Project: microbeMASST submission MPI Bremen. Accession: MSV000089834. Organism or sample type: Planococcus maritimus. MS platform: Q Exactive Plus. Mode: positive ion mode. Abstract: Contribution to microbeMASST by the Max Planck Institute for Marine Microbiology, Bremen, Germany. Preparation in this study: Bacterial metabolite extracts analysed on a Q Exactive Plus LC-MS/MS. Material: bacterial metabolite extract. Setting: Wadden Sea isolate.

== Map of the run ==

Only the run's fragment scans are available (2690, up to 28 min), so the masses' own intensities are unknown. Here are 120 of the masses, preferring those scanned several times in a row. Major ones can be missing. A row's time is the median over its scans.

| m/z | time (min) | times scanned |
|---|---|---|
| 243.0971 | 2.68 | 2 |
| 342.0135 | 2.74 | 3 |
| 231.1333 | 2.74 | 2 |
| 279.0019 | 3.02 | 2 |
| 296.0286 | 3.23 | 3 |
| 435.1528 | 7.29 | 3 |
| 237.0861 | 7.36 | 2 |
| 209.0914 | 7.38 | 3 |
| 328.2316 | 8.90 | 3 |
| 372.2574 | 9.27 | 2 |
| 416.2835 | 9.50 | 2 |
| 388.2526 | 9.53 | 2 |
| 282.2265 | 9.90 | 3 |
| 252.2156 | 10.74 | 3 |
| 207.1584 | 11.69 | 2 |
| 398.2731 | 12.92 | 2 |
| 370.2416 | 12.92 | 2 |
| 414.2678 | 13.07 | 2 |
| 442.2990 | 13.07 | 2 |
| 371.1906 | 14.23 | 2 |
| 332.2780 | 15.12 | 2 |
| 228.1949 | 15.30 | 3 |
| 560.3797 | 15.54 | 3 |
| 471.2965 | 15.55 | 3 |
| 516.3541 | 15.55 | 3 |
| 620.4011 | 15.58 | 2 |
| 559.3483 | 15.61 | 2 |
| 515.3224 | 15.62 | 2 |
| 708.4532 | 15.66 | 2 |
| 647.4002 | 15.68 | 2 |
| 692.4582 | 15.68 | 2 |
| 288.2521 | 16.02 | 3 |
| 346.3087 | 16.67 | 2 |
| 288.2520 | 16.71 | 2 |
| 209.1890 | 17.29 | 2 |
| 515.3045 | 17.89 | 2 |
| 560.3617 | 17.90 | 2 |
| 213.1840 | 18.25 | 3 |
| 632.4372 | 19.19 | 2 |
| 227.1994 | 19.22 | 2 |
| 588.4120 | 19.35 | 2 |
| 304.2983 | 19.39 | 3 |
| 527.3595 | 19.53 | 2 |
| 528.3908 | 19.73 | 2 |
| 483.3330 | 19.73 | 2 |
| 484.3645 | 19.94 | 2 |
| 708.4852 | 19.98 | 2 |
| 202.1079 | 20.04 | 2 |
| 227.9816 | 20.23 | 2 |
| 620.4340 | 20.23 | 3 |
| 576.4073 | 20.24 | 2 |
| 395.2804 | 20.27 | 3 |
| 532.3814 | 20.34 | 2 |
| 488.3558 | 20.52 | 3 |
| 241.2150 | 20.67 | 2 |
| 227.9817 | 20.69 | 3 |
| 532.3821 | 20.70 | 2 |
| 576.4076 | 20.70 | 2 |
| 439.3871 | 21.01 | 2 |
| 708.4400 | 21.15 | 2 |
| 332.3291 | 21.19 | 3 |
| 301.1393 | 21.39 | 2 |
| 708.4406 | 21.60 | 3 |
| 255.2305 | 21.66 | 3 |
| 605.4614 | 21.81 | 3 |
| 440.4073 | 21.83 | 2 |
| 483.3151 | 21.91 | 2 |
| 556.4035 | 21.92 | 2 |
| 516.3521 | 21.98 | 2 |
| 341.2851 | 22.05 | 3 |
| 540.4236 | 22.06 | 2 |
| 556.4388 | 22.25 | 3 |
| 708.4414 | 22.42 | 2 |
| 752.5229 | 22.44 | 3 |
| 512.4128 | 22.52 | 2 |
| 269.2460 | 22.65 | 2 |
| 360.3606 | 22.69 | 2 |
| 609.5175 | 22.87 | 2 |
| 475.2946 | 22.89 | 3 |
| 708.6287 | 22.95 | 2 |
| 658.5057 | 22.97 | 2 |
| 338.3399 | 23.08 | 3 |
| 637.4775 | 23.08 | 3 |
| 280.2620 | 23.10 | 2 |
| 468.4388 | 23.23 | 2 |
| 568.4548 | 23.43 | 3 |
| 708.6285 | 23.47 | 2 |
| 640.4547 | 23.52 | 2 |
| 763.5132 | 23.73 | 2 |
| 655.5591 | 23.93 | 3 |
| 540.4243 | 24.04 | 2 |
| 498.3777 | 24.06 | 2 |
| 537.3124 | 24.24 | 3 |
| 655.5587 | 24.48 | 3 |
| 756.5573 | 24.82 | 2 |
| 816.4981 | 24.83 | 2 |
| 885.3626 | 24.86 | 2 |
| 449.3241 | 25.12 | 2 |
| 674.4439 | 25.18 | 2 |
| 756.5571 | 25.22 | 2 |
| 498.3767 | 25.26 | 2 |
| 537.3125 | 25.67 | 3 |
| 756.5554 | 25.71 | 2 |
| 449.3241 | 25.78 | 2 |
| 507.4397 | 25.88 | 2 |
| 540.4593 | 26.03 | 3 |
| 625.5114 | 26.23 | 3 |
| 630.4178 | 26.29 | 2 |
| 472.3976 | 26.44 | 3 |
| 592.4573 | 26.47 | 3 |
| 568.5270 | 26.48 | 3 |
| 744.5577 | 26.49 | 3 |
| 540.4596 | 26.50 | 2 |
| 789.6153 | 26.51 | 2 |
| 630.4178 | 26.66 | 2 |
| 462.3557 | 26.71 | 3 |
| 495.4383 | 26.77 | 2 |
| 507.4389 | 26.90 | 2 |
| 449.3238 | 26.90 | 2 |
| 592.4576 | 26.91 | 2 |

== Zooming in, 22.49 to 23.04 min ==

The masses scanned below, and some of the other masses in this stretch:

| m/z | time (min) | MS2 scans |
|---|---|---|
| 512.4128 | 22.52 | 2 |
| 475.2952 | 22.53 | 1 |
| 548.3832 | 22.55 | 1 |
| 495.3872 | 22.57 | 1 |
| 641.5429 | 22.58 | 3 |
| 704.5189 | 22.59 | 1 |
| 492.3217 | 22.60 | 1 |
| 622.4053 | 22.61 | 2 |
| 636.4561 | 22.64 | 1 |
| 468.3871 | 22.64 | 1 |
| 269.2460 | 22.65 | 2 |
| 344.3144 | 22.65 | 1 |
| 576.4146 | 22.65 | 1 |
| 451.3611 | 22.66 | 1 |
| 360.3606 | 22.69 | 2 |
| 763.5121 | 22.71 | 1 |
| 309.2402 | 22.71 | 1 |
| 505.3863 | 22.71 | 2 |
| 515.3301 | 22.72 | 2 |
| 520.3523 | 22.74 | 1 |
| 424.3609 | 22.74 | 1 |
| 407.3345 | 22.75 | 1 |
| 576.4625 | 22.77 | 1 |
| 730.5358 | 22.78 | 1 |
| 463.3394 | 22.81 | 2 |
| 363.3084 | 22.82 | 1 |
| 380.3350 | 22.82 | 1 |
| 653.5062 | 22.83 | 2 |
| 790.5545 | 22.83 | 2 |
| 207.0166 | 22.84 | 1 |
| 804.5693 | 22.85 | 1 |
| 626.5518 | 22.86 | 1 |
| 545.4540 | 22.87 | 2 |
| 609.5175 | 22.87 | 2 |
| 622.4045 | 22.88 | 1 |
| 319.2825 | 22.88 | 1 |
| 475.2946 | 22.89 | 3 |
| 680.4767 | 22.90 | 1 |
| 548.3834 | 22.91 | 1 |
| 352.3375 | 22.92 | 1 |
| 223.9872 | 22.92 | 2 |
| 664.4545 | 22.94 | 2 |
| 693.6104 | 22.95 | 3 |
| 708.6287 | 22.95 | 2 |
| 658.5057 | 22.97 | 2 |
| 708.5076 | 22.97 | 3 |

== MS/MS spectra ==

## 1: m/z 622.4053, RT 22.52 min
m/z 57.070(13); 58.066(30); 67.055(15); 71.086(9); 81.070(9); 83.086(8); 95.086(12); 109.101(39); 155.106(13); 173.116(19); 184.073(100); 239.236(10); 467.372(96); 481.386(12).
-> Composition C31H61NO9P+; not identified further. Confidence 0.98. Class: Glycerophospholipids.
Peak formulas, by exact mass:
57.070 C4H9+
58.066 C3H8N+
67.055 C5H7+
71.086 C5H11+
81.070 C6H9+
83.086 C6H11+
95.086 C7H11+
109.101 C8H13+
155.106 C9H15O2+
173.116 C9H17O3+
184.073 C5H15NO4P+
239.236 C16H31O+
467.372 C28H51O5+ (loss of C3H10NO4P)

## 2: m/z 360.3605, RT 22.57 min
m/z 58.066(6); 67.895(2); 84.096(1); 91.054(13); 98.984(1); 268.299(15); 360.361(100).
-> [M]+ of C25H46N: Cetalkonium, CCCCCCCCCCCCCCCC[N+](C)(C)Cc1ccccc1, or an isomer much like it. Confidence 0.96.
Peak formulas, by exact mass:
58.066 C3H8N+
91.054 C7H7+
268.299 C18H38N+ (loss of C7H8)
360.361 precursor

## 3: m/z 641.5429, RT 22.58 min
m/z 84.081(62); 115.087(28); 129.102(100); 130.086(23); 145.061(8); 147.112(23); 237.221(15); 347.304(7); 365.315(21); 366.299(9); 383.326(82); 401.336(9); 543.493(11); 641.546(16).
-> Ion C37H73N2O6+, likely [M+H]+ of C37H72N2O6; structure open. Confidence 0.95.
Peak formulas, by exact mass:
84.081 C5H10N+
115.087 C5H11N2O+
129.102 C6H13N2O+
130.086 C6H12NO2+
145.061 C5H9N2O3+
147.112 C6H15N2O2+
237.221 C16H29O+
347.304 C22H39N2O+
365.315 C22H41N2O2+
366.299 C22H40NO3+
383.326 C22H43N2O3+
401.336 C22H45N2O4+
641.546 precursor

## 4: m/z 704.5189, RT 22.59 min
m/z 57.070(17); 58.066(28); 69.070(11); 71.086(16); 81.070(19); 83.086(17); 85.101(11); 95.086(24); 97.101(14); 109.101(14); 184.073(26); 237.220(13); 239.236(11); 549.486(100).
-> Ion C38H75NO8P+, likely [M+H]+ of C38H74NO8P; structure open. Confidence 1.00. Class: Glycerophospholipids.
Peak formulas, by exact mass:
57.070 C4H9+
58.066 C3H8N+
69.070 C5H9+
71.086 C5H11+
81.070 C6H9+
83.086 C6H11+
85.101 C6H13+
95.086 C7H11+
97.101 C7H13+
109.101 C8H13+
184.073 C5H15NO4P+
237.220 C16H29O+
239.236 C16H31O+
549.486 C35H65O4+ (loss of C3H10NO4P)
Structure candidates for C38H74NO8P [M+H]+, most likely first:
CCCCCCC=CCCCCCCCC(=O)OC(COC(=O)CCCCCCCCCCCCCCC)COP(=O)(O)OCCNC, p=0.45
CCCCC=CCCCCCCCC(=O)OC(COC(=O)CCCCCCCCCCCCCCCCC)COP(=O)(O)OCCNC, p=0.03
none of these, p=0.52

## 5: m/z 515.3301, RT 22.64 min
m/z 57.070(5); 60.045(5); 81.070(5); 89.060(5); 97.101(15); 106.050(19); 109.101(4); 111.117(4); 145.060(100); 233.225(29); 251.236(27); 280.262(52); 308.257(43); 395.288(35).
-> Ion C26H47N2O8+, likely [M+H]+ of C26H46N2O8; structure open. Confidence 0.81.
Peak formulas, by exact mass:
57.070 C4H9+
60.045 C2H6NO+
81.070 C6H9+
89.060 C4H9O2+
97.101 C7H13+
106.050 C3H8NO3+
109.101 C8H13+
111.117 C8H15+
145.060 C5H9N2O3+
233.225 C17H29+
251.236 C17H31O+
280.262 C18H34NO+

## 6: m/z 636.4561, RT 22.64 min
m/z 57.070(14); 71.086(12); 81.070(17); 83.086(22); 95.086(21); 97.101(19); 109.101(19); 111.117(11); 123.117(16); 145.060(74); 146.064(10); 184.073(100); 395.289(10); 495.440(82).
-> Composition C33H67NO8P+; not identified further. Confidence 1.00.
Peak formulas, by exact mass:
57.070 C4H9+
71.086 C5H11+
81.070 C6H9+
83.086 C6H11+
95.086 C7H11+
97.101 C7H13+
109.101 C8H13+
111.117 C8H15+
123.117 C9H15+
184.073 C5H15NO4P+
495.440 C31H59O4+ (loss of C2H8NO4P)

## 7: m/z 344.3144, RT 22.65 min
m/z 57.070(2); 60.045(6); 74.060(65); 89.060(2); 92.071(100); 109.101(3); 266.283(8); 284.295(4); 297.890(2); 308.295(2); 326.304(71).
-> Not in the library, but it fragments like Thr-C17:0 (CCCCCCCCCCCCCCCCC(=O)NC(C(=O)O)C(C)O) offset by -27.9949 = -CO. 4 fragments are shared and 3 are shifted. That gives C20H41NO3 ([M+H]+). Treat the relationship as a lead only.
Peak formulas, by exact mass:
74.060 C3H8NO+
92.071 C3H10NO2+
109.101 C8H13+
308.295 C20H38NO+ (loss of 2 H2O)
326.304 C20H40NO2+ (loss of H2O)

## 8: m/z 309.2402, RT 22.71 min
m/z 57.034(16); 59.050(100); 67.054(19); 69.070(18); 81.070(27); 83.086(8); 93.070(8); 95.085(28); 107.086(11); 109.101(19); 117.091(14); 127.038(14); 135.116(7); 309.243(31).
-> Composition C19H33O3+; not identified further. Confidence 1.00.
Peak formulas, by exact mass:
57.034 C3H5O+
59.050 C3H7O+
67.054 C5H7+
69.070 C5H9+
81.070 C6H9+
83.086 C6H11+
93.070 C7H9+
95.085 C7H11+
107.086 C8H11+
109.101 C8H13+
117.091 C6H13O2+ (loss of C13H20O)
127.038 C6H7O3+ (loss of C13H26)
135.116 C10H15+ (loss of C9H18O3)
309.243 precursor

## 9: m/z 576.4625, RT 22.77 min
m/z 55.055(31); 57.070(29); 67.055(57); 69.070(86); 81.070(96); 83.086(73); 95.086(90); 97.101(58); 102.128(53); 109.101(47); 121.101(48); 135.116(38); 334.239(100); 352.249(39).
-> Ion C32H66NO5S+, likely [M+H]+ of C32H65NO5S; structure open. A better scan would help confirm this. Confidence 0.91.
Peak formulas, by exact mass:
55.055 C4H7+
57.070 C4H9+
67.055 C5H7+
69.070 C5H9+
81.070 C6H9+
83.086 C6H11+
95.086 C7H11+
97.101 C7H13+
102.128 C6H16N+
109.101 C8H13+
121.101 C9H13+
135.116 C10H15+

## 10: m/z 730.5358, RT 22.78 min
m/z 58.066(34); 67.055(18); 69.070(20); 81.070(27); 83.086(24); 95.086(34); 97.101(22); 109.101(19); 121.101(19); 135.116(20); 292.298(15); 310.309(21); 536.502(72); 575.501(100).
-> Best ion formula, uncertain: C40H77NO8P+.
Peak formulas, by exact mass:
58.066 C3H8N+
67.055 C5H7+
69.070 C5H9+
81.070 C6H9+
83.086 C6H11+
95.086 C7H11+
97.101 C7H13+
109.101 C8H13+
121.101 C9H13+
135.116 C10H15+
292.298 C20H38N+
536.502 C34H66NO3+ (loss of C6H11O5P)
575.501 C37H67O4+ (loss of C3H10NO4P)

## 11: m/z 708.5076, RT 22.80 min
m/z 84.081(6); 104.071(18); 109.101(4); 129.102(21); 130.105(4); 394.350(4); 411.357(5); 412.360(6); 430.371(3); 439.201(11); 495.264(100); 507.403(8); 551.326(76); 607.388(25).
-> Fragments with one fitting formula: 129.102 C6H13N2O+, 104.071 C4H10NO2+, 84.081 C5H10N+.

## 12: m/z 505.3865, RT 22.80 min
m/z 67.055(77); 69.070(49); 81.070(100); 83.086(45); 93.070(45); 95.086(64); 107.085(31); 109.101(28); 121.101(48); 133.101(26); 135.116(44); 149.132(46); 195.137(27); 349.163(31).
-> Best ion formula, uncertain: C31H53O5+.
Peak formulas, by exact mass:
67.055 C5H7+
69.070 C5H9+
81.070 C6H9+
83.086 C6H11+
93.070 C7H9+
95.086 C7H11+
107.085 C8H11+
109.101 C8H13+
121.101 C9H13+
133.101 C10H13+
135.116 C10H15+
149.132 C11H17+
195.137 C12H19O2+

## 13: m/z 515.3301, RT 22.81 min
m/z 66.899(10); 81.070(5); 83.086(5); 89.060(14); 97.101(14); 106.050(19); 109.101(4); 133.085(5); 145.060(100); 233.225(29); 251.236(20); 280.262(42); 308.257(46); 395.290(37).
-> Ion C26H47N2O8+, likely [M+H]+ of C26H46N2O8; structure open. Confidence 0.81.
Peak formulas, by exact mass:
81.070 C6H9+
83.086 C6H11+
89.060 C4H9O2+
97.101 C7H13+
106.050 C3H8NO3+
109.101 C8H13+
133.085 C6H13O3+
145.060 C5H9N2O3+
251.236 C17H31O+
280.262 C18H34NO+
395.290 C22H39N2O4+ (loss of C4H8O4)

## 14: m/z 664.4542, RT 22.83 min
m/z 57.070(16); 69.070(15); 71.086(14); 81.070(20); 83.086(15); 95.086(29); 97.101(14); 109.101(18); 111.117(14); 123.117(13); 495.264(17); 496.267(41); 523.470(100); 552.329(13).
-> Fragments with one fitting formula: 123.117 C9H15+, 111.117 C8H15+, 109.101 C8H13+, 97.101 C7H13+, 95.086 C7H11+, 83.086 C6H11+, 81.070 C6H9+, 71.086 C5H11+, 69.070 C5H9+, 57.070 C4H9+. Ranked ion formulas (unconfirmed): C34H67NO9P+, score 0.13.

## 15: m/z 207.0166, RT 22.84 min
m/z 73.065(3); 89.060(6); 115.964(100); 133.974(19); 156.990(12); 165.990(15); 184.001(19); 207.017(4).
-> Likely inorganic or metal-containing ion. Confidence 0.80.

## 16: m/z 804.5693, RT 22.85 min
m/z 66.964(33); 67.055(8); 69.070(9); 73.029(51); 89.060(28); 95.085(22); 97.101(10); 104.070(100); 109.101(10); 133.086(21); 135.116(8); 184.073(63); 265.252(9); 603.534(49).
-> Ion C43H83NO10P+, likely [M+H]+ of C43H82NO10P; structure open. Confidence 0.86.
Peak formulas, by exact mass:
67.055 C5H7+
69.070 C5H9+
73.029 C3H5O2+
95.085 C7H11+
97.101 C7H13+
104.070 C4H10NO2+
109.101 C8H13+
135.116 C10H15+
184.073 C5H15NO4P+
265.252 C18H33O+
603.534 C39H71O4+
Structure candidates for C43H82NO10P [M+H]+, most likely first:
CCCCCCCCC=CCCCCCCCC(=O)OCC(COP(=O)(O)OCC(N)(CO)CO)OC(=O)CCCCCCCC=CCCCCCCCC, p=0.15
CCCCCCCCC=CCCCCCCCC(=O)OCC(COP(=O)(O)OCCNCC(O)O)OC(=O)CCCCCCCC=CCCCCCCCC (in silico), p=0.08
none of these, p=0.77

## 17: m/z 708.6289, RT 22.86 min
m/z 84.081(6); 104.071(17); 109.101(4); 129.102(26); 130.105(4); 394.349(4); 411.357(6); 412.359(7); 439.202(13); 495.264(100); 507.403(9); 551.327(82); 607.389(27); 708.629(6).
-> Fragments with one fitting formula: 129.102 C6H13N2O+, 104.071 C4H10NO2+, 84.081 C5H10N+.

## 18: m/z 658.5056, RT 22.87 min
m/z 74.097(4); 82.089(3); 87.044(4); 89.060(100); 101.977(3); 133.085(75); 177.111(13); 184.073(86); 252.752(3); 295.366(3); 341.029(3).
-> Fragments with one fitting formula: 133.085 C6H13O3+, 89.060 C4H9O2+.

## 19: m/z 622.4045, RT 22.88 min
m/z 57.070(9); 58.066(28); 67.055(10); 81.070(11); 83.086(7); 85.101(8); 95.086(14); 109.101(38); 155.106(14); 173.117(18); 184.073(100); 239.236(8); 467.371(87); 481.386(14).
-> Composition C31H61NO9P+; not identified further. Confidence 0.98.
Peak formulas, by exact mass:
57.070 C4H9+
58.066 C3H8N+
67.055 C5H7+
81.070 C6H9+
83.086 C6H11+
85.101 C6H13+
95.086 C7H11+
109.101 C8H13+
155.106 C9H15O2+
173.117 C9H17O3+
184.073 C5H15NO4P+
239.236 C16H31O+
467.371 C28H51O5+ (loss of C3H10NO4P)
481.386 C29H53O5+ (loss of C2H8NO4P)

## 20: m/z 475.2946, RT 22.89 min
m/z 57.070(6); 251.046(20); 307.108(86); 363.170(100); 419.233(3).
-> [M+H]+ of C28H43O4P; best candidate, uncertain: bis(2,4-ditert-butylphenyl) hydrogen phosphate, CC(C)(C)c1ccc(OP(=O)(O)Oc2ccc(C(C)(C)C)cc2C(C)(C)C)c(C(C)(C)C)c1. Confidence 0.59.
Peak formulas, by exact mass:
57.070 C4H9+
251.046 C12H12O4P+
307.108 C16H20O4P+ (loss of C12H24)
363.170 C20H28O4P+ (loss of C8H16)
Structure candidates for C28H43O4P [M+H]+, most likely first:
bis(2,4-ditert-butylphenyl) hydrogen phosphate, CC(C)(C)c1ccc(OP(=O)(O)Oc2ccc(C(C)(C)C)cc2C(C)(C)C)c(C(C)(C)C)c1, p=0.59
none of these, p=0.41

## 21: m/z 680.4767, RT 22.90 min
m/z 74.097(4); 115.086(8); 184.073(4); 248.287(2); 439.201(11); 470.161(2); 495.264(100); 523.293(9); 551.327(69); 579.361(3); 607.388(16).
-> [M+NH4]+ of C42H63O4P; best candidate, uncertain: Tris(2,4-di-tert-butylphenyl)phosphate, CC(C)(C)c1ccc(OP(=O)(Oc2ccc(C(C)(C)C)cc2C(C)(C)C)Oc2ccc(C(C)(C)C)cc2C(C)(C)C)c(C(C)(C)C)c1. Confidence 0.62. Class: Organic phosphoric acids and derivatives.
Peak formulas, by exact mass:
184.073 C5H15NO4P+
495.264 C30H40O4P+ (loss of C12H27N)
551.327 C34H48O4P+ (loss of C8H19N)
607.388 C38H56O4P+ (loss of C4H11N)
Structure candidates for C42H63O4P [M+NH4]+, most likely first:
Tris(2,4-di-tert-butylphenyl)phosphate, CC(C)(C)c1ccc(OP(=O)(Oc2ccc(C(C)(C)C)cc2C(C)(C)C)Oc2ccc(C(C)(C)C)cc2C(C)(C)C)c(C(C)(C)C)c1, p=0.62
none of these, p=0.38

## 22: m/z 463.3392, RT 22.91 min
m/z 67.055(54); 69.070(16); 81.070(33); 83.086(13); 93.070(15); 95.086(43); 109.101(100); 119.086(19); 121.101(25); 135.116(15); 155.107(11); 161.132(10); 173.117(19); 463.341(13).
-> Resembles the [M+H-H2O]+ spectrum of 2-[(E)-11-hydroxy-6-(hydroxymethyl)-2,4,8,10-tetramethyldodec-2-enylidene]-4-methylpentanedioic acid (CC(=CC(C)CC(CO)CC(C)CC(C)C(C)O)C=C(CC(C)C(=O)O)C(=O)O, m/z 395.2792); the precursor differs by +C5H8. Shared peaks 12, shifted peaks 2. That gives C28H47O5+. The scaffold is a hypothesis.
Peak formulas, by exact mass:
67.055 C5H7+
69.070 C5H9+
81.070 C6H9+
83.086 C6H11+
93.070 C7H9+
95.086 C7H11+
109.101 C8H13+
119.086 C9H11+
121.101 C9H13+
135.116 C10H15+
161.132 C12H17+
463.341 precursor

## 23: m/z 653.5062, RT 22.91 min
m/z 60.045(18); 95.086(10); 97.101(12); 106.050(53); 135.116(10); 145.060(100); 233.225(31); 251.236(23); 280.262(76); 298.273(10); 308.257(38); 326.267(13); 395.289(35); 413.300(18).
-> Tentatively CCCCCC=CCCCCCCCC(=O)OC(CCCCCCCC)CCCCCCCC(=O)NCC(=O)NC(CO)C(=O)O or a related isomer (C37H68N2O7, [M+H]+). Confidence 0.53.
Peak formulas, by exact mass:
60.045 C2H6NO+
95.086 C7H11+
97.101 C7H13+
106.050 C3H8NO3+
135.116 C10H15+
145.060 C5H9N2O3+
233.225 C17H29+
251.236 C17H31O+
280.262 C18H34NO+
298.273 C18H36NO2+
308.257 C19H34NO2+
395.289 C22H39N2O4+
413.300 C22H41N2O5+

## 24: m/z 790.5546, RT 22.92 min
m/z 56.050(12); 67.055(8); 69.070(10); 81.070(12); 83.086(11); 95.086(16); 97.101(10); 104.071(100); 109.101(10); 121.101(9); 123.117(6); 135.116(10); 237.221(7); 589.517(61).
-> Likely the lipid PS 36:1 (C42H80NO10P, [M+H]+). Confidence 0.85.
Peak formulas, by exact mass:
56.050 C3H6N+
67.055 C5H7+
69.070 C5H9+
81.070 C6H9+
83.086 C6H11+
95.086 C7H11+
97.101 C7H13+
104.071 C4H10NO2+
109.101 C8H13+
121.101 C9H13+
123.117 C9H15+
135.116 C10H15+
237.221 C16H29O+
589.517 C38H69O4+

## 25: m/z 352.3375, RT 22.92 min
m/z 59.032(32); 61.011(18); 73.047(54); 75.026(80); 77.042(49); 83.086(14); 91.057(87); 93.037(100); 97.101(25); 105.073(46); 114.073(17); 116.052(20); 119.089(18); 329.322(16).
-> Fragments with one fitting formula: 97.101 C7H13+, 83.086 C6H11+.

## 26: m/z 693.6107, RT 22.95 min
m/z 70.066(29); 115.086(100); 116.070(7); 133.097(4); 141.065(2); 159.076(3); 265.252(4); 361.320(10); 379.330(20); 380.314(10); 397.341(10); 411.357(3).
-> Ion C42H81N2O5+, likely [M+H]+ of C42H80N2O5; structure open. Confidence 0.98.
Peak formulas, by exact mass:
70.066 C4H8N+
115.086 C5H11N2O+
116.070 C5H10NO2+
265.252 C18H33O+
361.320 C23H41N2O+
379.330 C23H43N2O2+
380.314 C23H42NO3+
397.341 C23H45N2O3+
Structure candidates for C42H80N2O5 [M+H]+, most likely first:
CCCCCCCCCCCCCCCC(CC(=O)NC(CCCN)C(=O)O)OC(=O)CCCCCCCCCC1CC1CCCCCC, p=0.24
CCCCCCCCCC=CCCCCCCCC(=O)OC(CCCCCCCCC)CCCCCCCC(=O)NC(CCCN)C(=O)O, p=0.03
CCCCCCCCC=CCCCCCCCCC(=O)OC(CCCCCCCCCCCCCCC)CC(=O)NC(CCCN)C(=O)O (in silico), p=0.03
none of these, p=0.70

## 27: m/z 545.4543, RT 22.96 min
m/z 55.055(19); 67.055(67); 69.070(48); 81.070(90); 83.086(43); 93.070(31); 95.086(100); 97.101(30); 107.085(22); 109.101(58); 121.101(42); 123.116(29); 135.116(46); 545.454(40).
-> Best ion formula, uncertain: C35H61O4+. Confidence 0.70.
Peak formulas, by exact mass:
55.055 C4H7+
67.055 C5H7+
69.070 C5H9+
81.070 C6H9+
83.086 C6H11+
93.070 C7H9+
95.086 C7H11+
97.101 C7H13+
107.085 C8H11+
109.101 C8H13+
121.101 C9H13+
123.116 C9H15+
135.116 C10H15+
545.454 precursor

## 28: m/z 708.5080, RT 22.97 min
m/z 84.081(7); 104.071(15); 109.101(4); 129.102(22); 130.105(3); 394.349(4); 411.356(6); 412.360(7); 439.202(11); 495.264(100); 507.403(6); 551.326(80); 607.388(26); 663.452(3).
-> Fragments with one fitting formula: 129.102 C6H13N2O+, 104.071 C4H10NO2+, 84.081 C5H10N+.

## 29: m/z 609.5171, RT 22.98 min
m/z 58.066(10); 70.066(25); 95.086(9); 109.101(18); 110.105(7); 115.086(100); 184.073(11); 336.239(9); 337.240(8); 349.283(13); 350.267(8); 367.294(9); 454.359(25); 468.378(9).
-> Ion C36H69N2O5+, likely [M+H]+ of C36H68N2O5; structure open. Confidence 0.99. Class: Carboxylic acids and derivatives.
Peak formulas, by exact mass:
58.066 C3H8N+
70.066 C4H8N+
95.086 C7H11+
109.101 C8H13+
115.086 C5H11N2O+
350.267 C21H36NO3+
367.294 C21H39N2O3+
Structure candidates for C36H68N2O5 [M+H]+, most likely first:
CCCCCCC=CC(CCCCCCC(=O)NC(CCCN)C(=O)O)OC(=O)CCCCCCCCCCCCCC, p=0.17
CCCCCCC=CCCCCCCCC(=O)OC(CCCCCCC)CCCCCCC(=O)NC(CCCN)C(=O)O, p=0.03
none of these, p=0.80

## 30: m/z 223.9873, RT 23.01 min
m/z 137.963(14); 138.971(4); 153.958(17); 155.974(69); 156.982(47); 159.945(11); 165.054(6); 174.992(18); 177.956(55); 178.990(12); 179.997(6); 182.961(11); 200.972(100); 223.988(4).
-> Likely inorganic or metal-containing ion. Confidence 0.80.

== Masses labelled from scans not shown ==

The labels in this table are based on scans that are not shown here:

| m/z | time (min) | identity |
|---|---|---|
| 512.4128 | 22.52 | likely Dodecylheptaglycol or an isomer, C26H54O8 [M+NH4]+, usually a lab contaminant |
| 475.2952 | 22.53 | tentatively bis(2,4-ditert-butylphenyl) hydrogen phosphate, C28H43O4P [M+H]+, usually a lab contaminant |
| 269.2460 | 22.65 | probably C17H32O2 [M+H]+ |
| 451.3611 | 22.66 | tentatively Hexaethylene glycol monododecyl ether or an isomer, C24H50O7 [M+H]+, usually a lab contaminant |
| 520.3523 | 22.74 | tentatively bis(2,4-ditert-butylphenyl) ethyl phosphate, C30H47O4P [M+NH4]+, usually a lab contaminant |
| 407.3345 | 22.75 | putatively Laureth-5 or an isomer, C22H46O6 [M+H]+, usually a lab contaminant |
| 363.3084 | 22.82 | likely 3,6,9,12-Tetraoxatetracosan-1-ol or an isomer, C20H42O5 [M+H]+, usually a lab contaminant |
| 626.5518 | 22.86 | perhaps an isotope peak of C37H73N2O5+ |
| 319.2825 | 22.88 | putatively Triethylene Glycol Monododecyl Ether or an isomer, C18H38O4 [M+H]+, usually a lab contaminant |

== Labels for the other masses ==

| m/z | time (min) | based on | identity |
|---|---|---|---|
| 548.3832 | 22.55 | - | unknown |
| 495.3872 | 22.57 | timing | probably [M+H]+ of the molecule that gives 512.4128 (likely Dodecylheptaglycol or an isomer), usually a lab contaminant |
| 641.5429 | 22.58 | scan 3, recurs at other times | probably C37H72N2O6 [M+H]+ (perhaps background, or a peak's tail) |
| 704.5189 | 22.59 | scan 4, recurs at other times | probably C38H74NO8P [M+H]+ (perhaps background, or a peak's tail) |
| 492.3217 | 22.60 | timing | probably [M+NH4]+ of the molecule that gives 475.2952 (C28H43O4P), usually a lab contaminant |
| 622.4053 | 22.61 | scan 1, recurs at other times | C31H61NO9P+ (perhaps background, or a peak's tail) |
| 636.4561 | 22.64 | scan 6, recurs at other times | C33H67NO8P+ (perhaps background, or a peak's tail) |
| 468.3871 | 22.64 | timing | probably [M+NH4]+ of the molecule that gives 451.3611 (tentatively Hexaethylene glycol monododecyl ether or an isomer), usually a lab contaminant |
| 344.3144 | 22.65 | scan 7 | probably C20H41NO3 [M+H]+ |
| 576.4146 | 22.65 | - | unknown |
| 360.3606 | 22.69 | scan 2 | Cetalkonium or an isomer, C25H46N [M]+, usually a lab contaminant |
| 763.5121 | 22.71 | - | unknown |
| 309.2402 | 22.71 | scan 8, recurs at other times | C19H33O3+ (perhaps background, or a peak's tail) |
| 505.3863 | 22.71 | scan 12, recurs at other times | tentatively C31H53O5+ (perhaps background, or a peak's tail) |
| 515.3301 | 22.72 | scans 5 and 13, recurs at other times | probably C26H46N2O8 [M+H]+ (perhaps background, or a peak's tail) |
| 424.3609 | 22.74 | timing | probably [M+NH4]+ of the molecule that gives 407.3345 (putatively Laureth-5 or an isomer), usually a lab contaminant |
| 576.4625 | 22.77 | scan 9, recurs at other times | probably C32H65NO5S [M+H]+ (perhaps background, or a peak's tail) |
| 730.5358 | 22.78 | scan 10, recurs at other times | tentatively C40H77NO8P+ (perhaps background, or a peak's tail) |
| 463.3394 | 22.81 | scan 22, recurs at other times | C28H47O5+ (perhaps background, or a peak's tail) |
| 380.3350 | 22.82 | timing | probably [M+NH4]+ of the molecule that gives 363.3084 (likely 3,6,9,12-Tetraoxatetracosan-1-ol or an isomer), usually a lab contaminant |
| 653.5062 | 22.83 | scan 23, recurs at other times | tentatively CCCCCC=CCCCCCCCC(=O)OC(CCCCCCCC)CCCCCCCC(=O)NCC(=O)NC(CO)C(=O)O or an isomer, C37H68N2O7 [M+H]+ (perhaps background, or a peak's tail) |
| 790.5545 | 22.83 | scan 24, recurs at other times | likely PS 36:1, C42H80NO10P [M+H]+ (perhaps background, or a peak's tail) |
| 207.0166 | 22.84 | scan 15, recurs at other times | probably an inorganic or metal-containing ion (perhaps background, or a peak's tail) |
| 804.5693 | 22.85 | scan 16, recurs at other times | probably C43H82NO10P [M+H]+ (perhaps background, or a peak's tail) |
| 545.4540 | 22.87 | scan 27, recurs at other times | tentatively C35H61O4+ (perhaps background, or a peak's tail) |
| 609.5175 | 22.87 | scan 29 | probably C36H68N2O5 [M+H]+ |
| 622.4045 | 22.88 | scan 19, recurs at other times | C31H61NO9P+ (perhaps background, or a peak's tail) |
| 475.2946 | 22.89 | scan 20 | tentatively bis(2,4-ditert-butylphenyl) hydrogen phosphate, C28H43O4P [M+H]+, usually a lab contaminant |
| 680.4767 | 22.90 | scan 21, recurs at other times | tentatively Tris(2,4-di-tert-butylphenyl)phosphate, C42H63O4P [M+NH4]+, usually a lab contaminant (perhaps background, or a peak's tail) |
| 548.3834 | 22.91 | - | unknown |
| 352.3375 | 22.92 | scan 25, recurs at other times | unknown (perhaps background, or a peak's tail) |
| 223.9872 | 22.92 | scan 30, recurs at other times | probably an inorganic or metal-containing ion (perhaps background, or a peak's tail) |
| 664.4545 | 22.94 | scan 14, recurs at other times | unknown (perhaps background, or a peak's tail) |
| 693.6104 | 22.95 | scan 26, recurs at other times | probably C42H80N2O5 [M+H]+ (perhaps background, or a peak's tail) |
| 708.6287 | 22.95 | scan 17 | unknown |
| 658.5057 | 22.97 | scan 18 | unknown |
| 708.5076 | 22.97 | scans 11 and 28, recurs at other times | unknown (perhaps background, or a peak's tail) |

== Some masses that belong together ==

- At 22.52 min, 2 masses probably come from one molecule, likely Dodecylheptaglycol or an isomer (C26H54O8), usually a lab contaminant: 512.4128 [M+NH4]+ and 495.3872 [M+H]+.
- At 22.53 min, 2 masses probably come from one molecule, tentatively bis(2,4-ditert-butylphenyl) hydrogen phosphate (C28H43O4P), usually a lab contaminant: 475.2952 [M+H]+ and 492.3217 [M+NH4]+.
- At 22.66 min, 2 masses probably come from one molecule, tentatively Hexaethylene glycol monododecyl ether or an isomer (C24H50O7), usually a lab contaminant: 451.3611 [M+H]+ and 468.3871 [M+NH4]+.
- At 22.75 min, 2 masses probably come from one molecule, putatively Laureth-5 or an isomer (C22H46O6), usually a lab contaminant: 407.3345 [M+H]+ and 424.3609 [M+NH4]+.
- At 22.82 min, 2 masses probably come from one molecule, likely 3,6,9,12-Tetraoxatetracosan-1-ol or an isomer (C20H42O5), usually a lab contaminant: 363.3084 [M+H]+ and 380.3350 [M+NH4]+.